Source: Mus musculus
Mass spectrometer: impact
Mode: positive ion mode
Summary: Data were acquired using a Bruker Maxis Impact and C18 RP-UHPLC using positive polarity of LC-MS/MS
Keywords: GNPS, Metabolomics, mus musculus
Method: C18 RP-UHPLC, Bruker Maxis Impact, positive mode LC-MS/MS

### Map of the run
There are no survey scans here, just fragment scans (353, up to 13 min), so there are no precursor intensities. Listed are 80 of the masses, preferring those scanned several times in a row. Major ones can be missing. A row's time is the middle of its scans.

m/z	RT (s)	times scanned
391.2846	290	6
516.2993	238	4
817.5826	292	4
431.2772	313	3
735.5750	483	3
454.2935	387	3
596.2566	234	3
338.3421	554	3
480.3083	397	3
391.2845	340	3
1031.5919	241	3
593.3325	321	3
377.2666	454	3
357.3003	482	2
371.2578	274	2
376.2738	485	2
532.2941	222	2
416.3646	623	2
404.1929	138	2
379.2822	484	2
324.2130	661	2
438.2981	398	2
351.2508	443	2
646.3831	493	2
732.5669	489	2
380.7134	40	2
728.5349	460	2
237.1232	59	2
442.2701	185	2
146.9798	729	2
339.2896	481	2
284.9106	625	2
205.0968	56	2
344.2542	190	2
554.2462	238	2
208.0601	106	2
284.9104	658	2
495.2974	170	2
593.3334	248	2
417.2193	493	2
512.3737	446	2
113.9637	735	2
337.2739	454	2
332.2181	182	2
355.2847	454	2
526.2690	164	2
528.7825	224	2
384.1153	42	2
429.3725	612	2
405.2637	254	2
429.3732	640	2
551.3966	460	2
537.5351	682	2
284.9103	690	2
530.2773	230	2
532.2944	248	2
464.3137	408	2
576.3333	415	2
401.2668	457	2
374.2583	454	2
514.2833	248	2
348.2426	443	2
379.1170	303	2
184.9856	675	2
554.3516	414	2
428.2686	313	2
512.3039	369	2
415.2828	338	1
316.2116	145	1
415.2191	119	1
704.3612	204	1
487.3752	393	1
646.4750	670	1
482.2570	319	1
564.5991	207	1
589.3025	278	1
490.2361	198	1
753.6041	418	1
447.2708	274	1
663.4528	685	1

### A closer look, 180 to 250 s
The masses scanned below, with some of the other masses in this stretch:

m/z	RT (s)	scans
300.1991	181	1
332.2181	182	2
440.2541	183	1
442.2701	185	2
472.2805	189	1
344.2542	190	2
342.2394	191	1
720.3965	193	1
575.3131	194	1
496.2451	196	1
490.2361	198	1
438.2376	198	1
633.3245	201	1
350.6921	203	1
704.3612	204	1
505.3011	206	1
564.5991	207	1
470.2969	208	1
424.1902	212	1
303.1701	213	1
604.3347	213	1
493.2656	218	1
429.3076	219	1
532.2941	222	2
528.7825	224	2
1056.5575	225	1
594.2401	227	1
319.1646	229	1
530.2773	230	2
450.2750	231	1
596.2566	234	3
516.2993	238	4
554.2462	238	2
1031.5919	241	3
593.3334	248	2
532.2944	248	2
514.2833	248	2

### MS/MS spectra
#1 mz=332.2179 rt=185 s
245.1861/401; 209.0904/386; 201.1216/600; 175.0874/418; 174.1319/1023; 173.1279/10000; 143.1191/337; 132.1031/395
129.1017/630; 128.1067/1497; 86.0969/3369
Ion C15H30N3O5+, likely [M+H]+ of C15H29N3O5; structure open. Confidence 0.96. Likely class: Carboxylic acids and derivatives.
Fragment ions:
86.0969 = C5H12N+
128.1067 = C7H14NO+
129.1017 = C6H13N2O+
173.1279 = C8H17N2O2+
175.0874 = C10H11N2O+
245.1861 = C12H25N2O3+ (loss of C3H5NO2)
Possible structures for C15H29N3O5 [M+H]+ (probability):
16% Ser-Ile-Ile, CCC(C)C(NC(=O)C(NC(=O)C(N)CO)C(C)CC)C(=O)O
10% Ser-Ile-Leu, CCC(C)C(NC(=O)C(N)CO)C(=O)NC(CC(C)C)C(=O)O
4% Ser-Leu-Leu, CC(C)CC(NC(=O)C(CC(C)C)NC(=O)C(N)CO)C(=O)O
4% Ser-Leu-Ile, CCC(C)C(NC(=O)C(CC(C)C)NC(=O)C(N)CO)C(=O)O
66% none of these

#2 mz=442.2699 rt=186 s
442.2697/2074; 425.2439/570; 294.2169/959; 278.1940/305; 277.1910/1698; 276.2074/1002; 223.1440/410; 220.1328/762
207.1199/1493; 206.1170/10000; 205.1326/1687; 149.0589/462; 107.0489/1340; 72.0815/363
Ion C25H36N3O4+, likely [M+H]+ of C25H35N3O4; structure open. Confidence 0.88.
Fragment ions:
107.0489 = C7H7O+
149.0589 = C9H9O2+
205.1326 = C12H17N2O+
206.1170 = C12H16NO2+
220.1328 = C13H18NO2+
223.1440 = C12H19N2O2+
276.2074 = C16H26N3O+
277.1910 = C16H25N2O2+
294.2169 = C16H28N3O2+
425.2439 = C25H33N2O4+ (loss of NH3)
442.2697 = C25H36N3O4+ precursor
Possible structures for C25H35N3O4 [M+H]+ (probability):
11% NCCCCN(CCCNC(=O)CCc1ccc(O)cc1)C(=O)CCc1ccc(O)cc1 (in silico)
5% O=C(CCc1ccc(O)cc1)NCCCCNCCCNC(=O)CCc1ccc(O)cc1 (in silico)
84% none of these

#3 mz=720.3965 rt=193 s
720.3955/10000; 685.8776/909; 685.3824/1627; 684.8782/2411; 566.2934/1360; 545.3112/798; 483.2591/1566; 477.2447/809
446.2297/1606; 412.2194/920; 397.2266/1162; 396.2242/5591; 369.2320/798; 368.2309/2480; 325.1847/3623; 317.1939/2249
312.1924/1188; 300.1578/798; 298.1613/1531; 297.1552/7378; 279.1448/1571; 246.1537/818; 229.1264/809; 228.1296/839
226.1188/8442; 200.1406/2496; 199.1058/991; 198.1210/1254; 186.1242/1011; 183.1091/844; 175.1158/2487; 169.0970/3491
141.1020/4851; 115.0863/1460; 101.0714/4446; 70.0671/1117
Small ions: 169.0970 C8H13N2O2+, 141.1020 C7H13N2O+, 115.0863 C5H11N2O+, 101.0714 C4H9N2O+.

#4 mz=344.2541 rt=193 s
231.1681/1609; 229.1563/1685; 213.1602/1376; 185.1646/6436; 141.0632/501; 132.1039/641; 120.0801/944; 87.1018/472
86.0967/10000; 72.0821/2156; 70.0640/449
Ion C17H34N3O4+, likely [M+H]+ of C17H33N3O4; structure open. Confidence 0.97.
Fragment ions:
86.0967 = C5H12N+
120.0801 = C8H10N+
185.1646 = C10H21N2O+
213.1602 = C11H21N2O2+
229.1563 = C14H19N3+•
Possible structures for C17H33N3O4 [M+H]+ (probability):
6% Val-Ile-Ile, CCC(C)C(NC(=O)C(NC(=O)C(N)C(C)C)C(C)CC)C(=O)O
4% Val-Ile-Leu, CCC(C)C(NC(=O)C(N)C(C)C)C(=O)NC(CC(C)C)C(=O)O
3% Val-Leu-Ile, CCC(C)C(NC(=O)C(CC(C)C)NC(=O)C(N)C(C)C)C(=O)O
87% none of these

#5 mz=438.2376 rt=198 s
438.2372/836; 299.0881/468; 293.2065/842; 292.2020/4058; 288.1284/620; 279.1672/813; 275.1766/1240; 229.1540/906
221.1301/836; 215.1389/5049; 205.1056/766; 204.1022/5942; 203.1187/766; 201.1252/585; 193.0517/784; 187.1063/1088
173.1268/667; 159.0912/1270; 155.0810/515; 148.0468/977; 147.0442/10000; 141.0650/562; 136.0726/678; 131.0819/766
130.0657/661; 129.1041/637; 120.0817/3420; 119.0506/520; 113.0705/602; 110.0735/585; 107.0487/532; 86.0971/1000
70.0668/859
[M+H]+ of C25H31N3O4; best candidate, uncertain: Dicoumaroyl Spermidine, O=C(C=Cc1ccc(O)cc1)NCCCCNCCCNC(=O)C=Cc1ccc(O)cc1. Confidence 0.57.
Fragment ions:
86.0971 = C5H12N+
107.0487 = C7H7O+
113.0705 = C5H9N2O+
130.0657 = C9H8N+
131.0819 = C5H11N2O2+
141.0650 = C6H9N2O2+
147.0442 = C9H7O2+
155.0810 = C7H11N2O2+
159.0912 = C10H11N2+
203.1187 = C12H15N2O+
204.1022 = C12H14NO2+
215.1389 = C10H19N2O3+
229.1540 = C11H21N2O3+
292.2020 = C16H26N3O2+
438.2372 = C25H32N3O4+ precursor
Possible structures for C25H31N3O4 [M+H]+ (probability):
57% Dicoumaroyl Spermidine, O=C(C=Cc1ccc(O)cc1)NCCCCNCCCNC(=O)C=Cc1ccc(O)cc1
14% O=C1CC(c2ccc(O)cc2)NCCCN(C(=O)C=Cc2ccc(O)cc2)CCCCN1
29% none of these

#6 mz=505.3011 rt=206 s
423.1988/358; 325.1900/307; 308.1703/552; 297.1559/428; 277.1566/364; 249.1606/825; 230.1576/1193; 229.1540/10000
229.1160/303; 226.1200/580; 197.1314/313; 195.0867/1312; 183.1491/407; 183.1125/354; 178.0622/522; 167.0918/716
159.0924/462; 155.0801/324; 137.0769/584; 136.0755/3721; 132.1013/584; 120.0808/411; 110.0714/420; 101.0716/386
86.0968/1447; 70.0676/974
Ion C26H41N4O6+, likely [M+H]+ of C26H40N4O6; structure open. Confidence 0.86.
Fragment ions:
86.0968 = C5H12N+
110.0714 = C5H8N3+
120.0808 = C8H10N+
132.1013 = C6H14NO2+
136.0755 = C8H10NO+
159.0924 = C10H11N2+
183.1491 = C10H19N2O+
229.1540 = C11H21N2O3+
249.1606 = C14H21N2O2+
297.1559 = C13H21N4O4+

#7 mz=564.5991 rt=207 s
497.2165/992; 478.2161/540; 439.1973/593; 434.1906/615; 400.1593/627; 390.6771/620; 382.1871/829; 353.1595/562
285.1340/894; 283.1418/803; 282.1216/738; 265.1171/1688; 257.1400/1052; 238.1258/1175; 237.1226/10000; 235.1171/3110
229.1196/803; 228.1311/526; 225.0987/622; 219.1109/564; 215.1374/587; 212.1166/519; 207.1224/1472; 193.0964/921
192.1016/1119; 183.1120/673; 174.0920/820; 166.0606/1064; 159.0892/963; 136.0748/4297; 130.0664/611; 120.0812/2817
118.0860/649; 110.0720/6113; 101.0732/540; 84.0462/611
Small ions: 120.0812 C8H10N+, 118.0860 C5H12NO2+. Commonly read as 120.0812 (phenylalanine immonium), though other structures fit.

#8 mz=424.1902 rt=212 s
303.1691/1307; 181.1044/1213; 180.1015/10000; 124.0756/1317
Tentative formulas, best first: C20H30N3O5S+ 0.35. Small ions: 124.0756 C7H10NO+.

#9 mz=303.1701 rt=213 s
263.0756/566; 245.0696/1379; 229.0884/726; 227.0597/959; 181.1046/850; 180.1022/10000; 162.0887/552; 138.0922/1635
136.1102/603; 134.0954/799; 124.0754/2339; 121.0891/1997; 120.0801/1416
The ion is C17H23N2O3+. This scan alone may not settle the call. Confidence 0.97.
Fragment ions:
120.0801 = C8H10N+
121.0891 = C8H11N+•
124.0754 = C7H10NO+
134.0954 = C9H12N+
138.0922 = C8H12NO+
180.1022 = C10H14NO2+

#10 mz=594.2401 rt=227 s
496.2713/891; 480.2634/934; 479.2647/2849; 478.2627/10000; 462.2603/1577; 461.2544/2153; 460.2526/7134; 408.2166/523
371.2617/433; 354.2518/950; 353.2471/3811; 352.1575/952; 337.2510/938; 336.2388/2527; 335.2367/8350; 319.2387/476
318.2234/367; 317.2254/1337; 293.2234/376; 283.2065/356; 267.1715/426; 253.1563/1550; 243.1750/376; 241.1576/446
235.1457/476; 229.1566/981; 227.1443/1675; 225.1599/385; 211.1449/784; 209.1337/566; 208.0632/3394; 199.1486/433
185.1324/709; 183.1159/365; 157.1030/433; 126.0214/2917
Ion C26H44NO10S2+, likely [M+H]+ of C26H43NO10S2; structure open. Confidence 0.86.
Fragment ions:
126.0214 = C2H8NO3S+
185.1324 = C14H17+
199.1486 = C15H19+
208.0632 = C7H14NO4S+
241.1576 = C17H21O+
317.2254 = C24H29+
335.2367 = C24H31O+
337.2510 = C24H33O+
352.1575 = C18H26NO4S+
353.2471 = C24H33O2+
371.2617 = C21H39O3S+
408.2166 = C25H30NO4+
460.2526 = C22H38NO9+
478.2627 = C22H40NO10+
480.2634 = C22H42NO8S+
496.2713 = C26H42NO6S+ (loss of H2O4S)
Possible structures for C26H43NO10S2 [M+H]+ (probability):
4% CC(CCC(=O)NCCS(=O)(=O)O)C1CCC2C3C(=O)CC4CC(OS(=O)(=O)O)CCC4(C)C3CC(O)C12C (in silico)
3% CC(CCC(=O)NCCS(=O)(=O)O)C1CCC2C3C(OS(=O)(=O)O)CC4CC(=O)CCC4(C)C3CC(O)C12C (in silico)
3% CC(CCC(=O)NCCS(=O)(=O)O)C1CCC2C3C(O)CC4CC(=O)CCC4(C)C3CC(OS(=O)(=O)O)C12C (in silico)
90% none of these

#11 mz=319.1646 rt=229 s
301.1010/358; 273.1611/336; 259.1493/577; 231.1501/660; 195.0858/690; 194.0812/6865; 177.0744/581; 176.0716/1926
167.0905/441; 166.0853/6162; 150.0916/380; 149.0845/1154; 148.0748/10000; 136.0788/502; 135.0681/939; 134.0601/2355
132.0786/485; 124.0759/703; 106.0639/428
Ion C17H23N2O4+, likely [M+H]+ of C17H22N2O4; structure open. Confidence 0.88.
Fragment ions:
124.0759 = C7H10NO+
134.0601 = C8H8NO+
148.0748 = C9H10NO+
166.0853 = C9H12NO2+
194.0812 = C10H12NO3+

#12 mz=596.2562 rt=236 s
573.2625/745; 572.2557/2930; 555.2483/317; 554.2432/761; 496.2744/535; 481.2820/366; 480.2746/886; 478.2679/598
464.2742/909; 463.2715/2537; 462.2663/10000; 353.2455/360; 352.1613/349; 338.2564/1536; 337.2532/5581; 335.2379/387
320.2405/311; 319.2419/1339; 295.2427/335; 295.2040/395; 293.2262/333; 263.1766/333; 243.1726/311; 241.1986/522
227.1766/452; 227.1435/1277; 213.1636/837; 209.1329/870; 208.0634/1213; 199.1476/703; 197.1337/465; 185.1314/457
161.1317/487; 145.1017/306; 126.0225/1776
The ion is C26H46NO10S2+.

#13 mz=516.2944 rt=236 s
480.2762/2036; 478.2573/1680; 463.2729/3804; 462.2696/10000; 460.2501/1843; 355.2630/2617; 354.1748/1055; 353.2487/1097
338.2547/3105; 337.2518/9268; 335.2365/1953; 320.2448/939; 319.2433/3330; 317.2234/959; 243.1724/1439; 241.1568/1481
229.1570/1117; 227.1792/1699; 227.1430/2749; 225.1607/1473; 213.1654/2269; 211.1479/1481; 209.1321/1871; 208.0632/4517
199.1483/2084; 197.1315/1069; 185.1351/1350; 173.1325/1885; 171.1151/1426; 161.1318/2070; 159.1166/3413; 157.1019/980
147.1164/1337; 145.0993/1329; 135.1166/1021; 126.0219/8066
Small ions: 173.1325 C13H17+, 161.1318 C12H17+, 159.1166 C12H15+, 147.1164 C11H15+, 135.1166 C10H15+.

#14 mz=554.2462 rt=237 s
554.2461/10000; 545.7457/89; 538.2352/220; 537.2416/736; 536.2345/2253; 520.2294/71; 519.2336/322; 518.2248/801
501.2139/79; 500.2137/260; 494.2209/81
Neutral losses: H2O to 536.2345, 2 H2O to 518.2248, 3 H2O to 500.2137.

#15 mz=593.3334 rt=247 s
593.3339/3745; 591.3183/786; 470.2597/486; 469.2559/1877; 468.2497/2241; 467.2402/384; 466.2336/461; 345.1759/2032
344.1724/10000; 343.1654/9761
Ion C33H45N4O6+, likely [M+H]+ of C33H44N4O6; structure open. Confidence 0.73. Likely class: Tetrapyrroles and derivatives.
Fragment ions:
343.1654 = C19H23N2O4+
344.1724 = C19H24N2O4+•
466.2336 = C26H32N3O5+
468.2497 = C26H34N3O5+
469.2559 = C26H35N3O5+•
593.3339 = C33H45N4O6+ precursor
Possible structures for C33H44N4O6 [M+H]+ (probability):
16% CCC1=C(C)C(Cc2[nH]c(C=C3N=C(CC4NC(=O)C(C)C4CC)C(C)=C3CCC(=O)O)c(CCC(=O)O)c2C)NC1=O (in silico)
84% none of these

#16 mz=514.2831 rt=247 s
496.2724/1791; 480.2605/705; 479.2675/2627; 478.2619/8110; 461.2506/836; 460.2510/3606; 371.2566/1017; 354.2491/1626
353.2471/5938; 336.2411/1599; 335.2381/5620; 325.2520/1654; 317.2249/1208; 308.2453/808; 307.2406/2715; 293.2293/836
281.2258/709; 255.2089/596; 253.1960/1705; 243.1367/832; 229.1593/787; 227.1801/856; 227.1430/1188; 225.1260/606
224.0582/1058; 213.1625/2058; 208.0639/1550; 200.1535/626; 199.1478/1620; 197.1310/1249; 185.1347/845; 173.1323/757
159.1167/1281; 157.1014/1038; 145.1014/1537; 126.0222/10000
[M+H]+ of C26H43NO7S; best candidate, uncertain: 7-oxo-taurodeoxycholate, CC(CCC(=O)NCCS(=O)(=O)O)C1CCC2C3C(=O)CC4CC(O)CCC4(C)C3CC(O)C12C. Confidence 0.67. Likely class: Steroids and steroid derivatives.
Fragment ions:
126.0222 = C2H8NO3S+
145.1014 = C11H13+
157.1014 = C12H13+
159.1167 = C12H15+
173.1323 = C13H17+
199.1478 = C15H19+
208.0639 = C7H14NO4S+
224.0582 = C7H14NO5S+
227.1430 = C16H19O+
227.1801 = C17H23+
229.1593 = C16H21O+
281.2258 = C21H29+
293.2293 = C19H33S+
307.2406 = C23H31+
317.2249 = C24H29+
325.2520 = C23H33O+
353.2471 = C24H33O2+
371.2566 = C24H35O3+
460.2510 = C26H38NO4S+ (loss of 3 H2O)
478.2619 = C26H40NO5S+ (loss of 2 H2O)
496.2724 = C26H42NO6S+ (loss of H2O)
Possible structures for C26H43NO7S [M+H]+ (probability):
67% 7-oxo-taurodeoxycholate, CC(CCC(=O)NCCS(=O)(=O)O)C1CCC2C3C(=O)CC4CC(O)CCC4(C)C3CC(O)C12C
33% none of these

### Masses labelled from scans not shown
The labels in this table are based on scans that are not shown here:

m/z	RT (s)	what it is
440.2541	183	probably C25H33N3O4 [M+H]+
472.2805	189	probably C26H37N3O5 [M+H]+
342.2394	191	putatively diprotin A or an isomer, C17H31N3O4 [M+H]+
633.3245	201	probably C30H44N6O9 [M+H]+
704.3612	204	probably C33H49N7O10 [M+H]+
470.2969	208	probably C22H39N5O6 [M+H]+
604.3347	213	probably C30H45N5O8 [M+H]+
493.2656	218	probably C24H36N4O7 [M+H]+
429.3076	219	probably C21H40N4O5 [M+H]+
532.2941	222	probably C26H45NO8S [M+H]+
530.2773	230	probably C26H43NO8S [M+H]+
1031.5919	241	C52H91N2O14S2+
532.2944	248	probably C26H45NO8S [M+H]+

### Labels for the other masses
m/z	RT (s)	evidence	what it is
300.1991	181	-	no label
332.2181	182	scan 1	probably C15H29N3O5 [M+H]+
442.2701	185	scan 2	probably C25H35N3O4 [M+H]+
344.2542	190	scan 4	probably C17H33N3O4 [M+H]+
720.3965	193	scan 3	no label
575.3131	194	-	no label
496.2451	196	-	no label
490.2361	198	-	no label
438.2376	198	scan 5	tentatively Dicoumaroyl Spermidine, C25H31N3O4 [M+H]+
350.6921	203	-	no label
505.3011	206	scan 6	probably C26H40N4O6 [M+H]+
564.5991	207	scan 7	no label
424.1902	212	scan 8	no label
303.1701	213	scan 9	probably C17H23N2O3+
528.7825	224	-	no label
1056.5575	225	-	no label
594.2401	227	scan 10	probably C26H43NO10S2 [M+H]+
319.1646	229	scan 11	probably C17H22N2O4 [M+H]+
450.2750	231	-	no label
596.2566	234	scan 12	probably C26H46NO10S2+
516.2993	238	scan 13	no label
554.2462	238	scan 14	no label
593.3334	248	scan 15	probably C33H44N4O6 [M+H]+
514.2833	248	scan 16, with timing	tentatively 7-oxo-taurodeoxycholate, C26H43NO7S [M+H]+, though it may just be [M+H-H2O]+ of the molecule that gives 532.2944 (C26H45NO8S)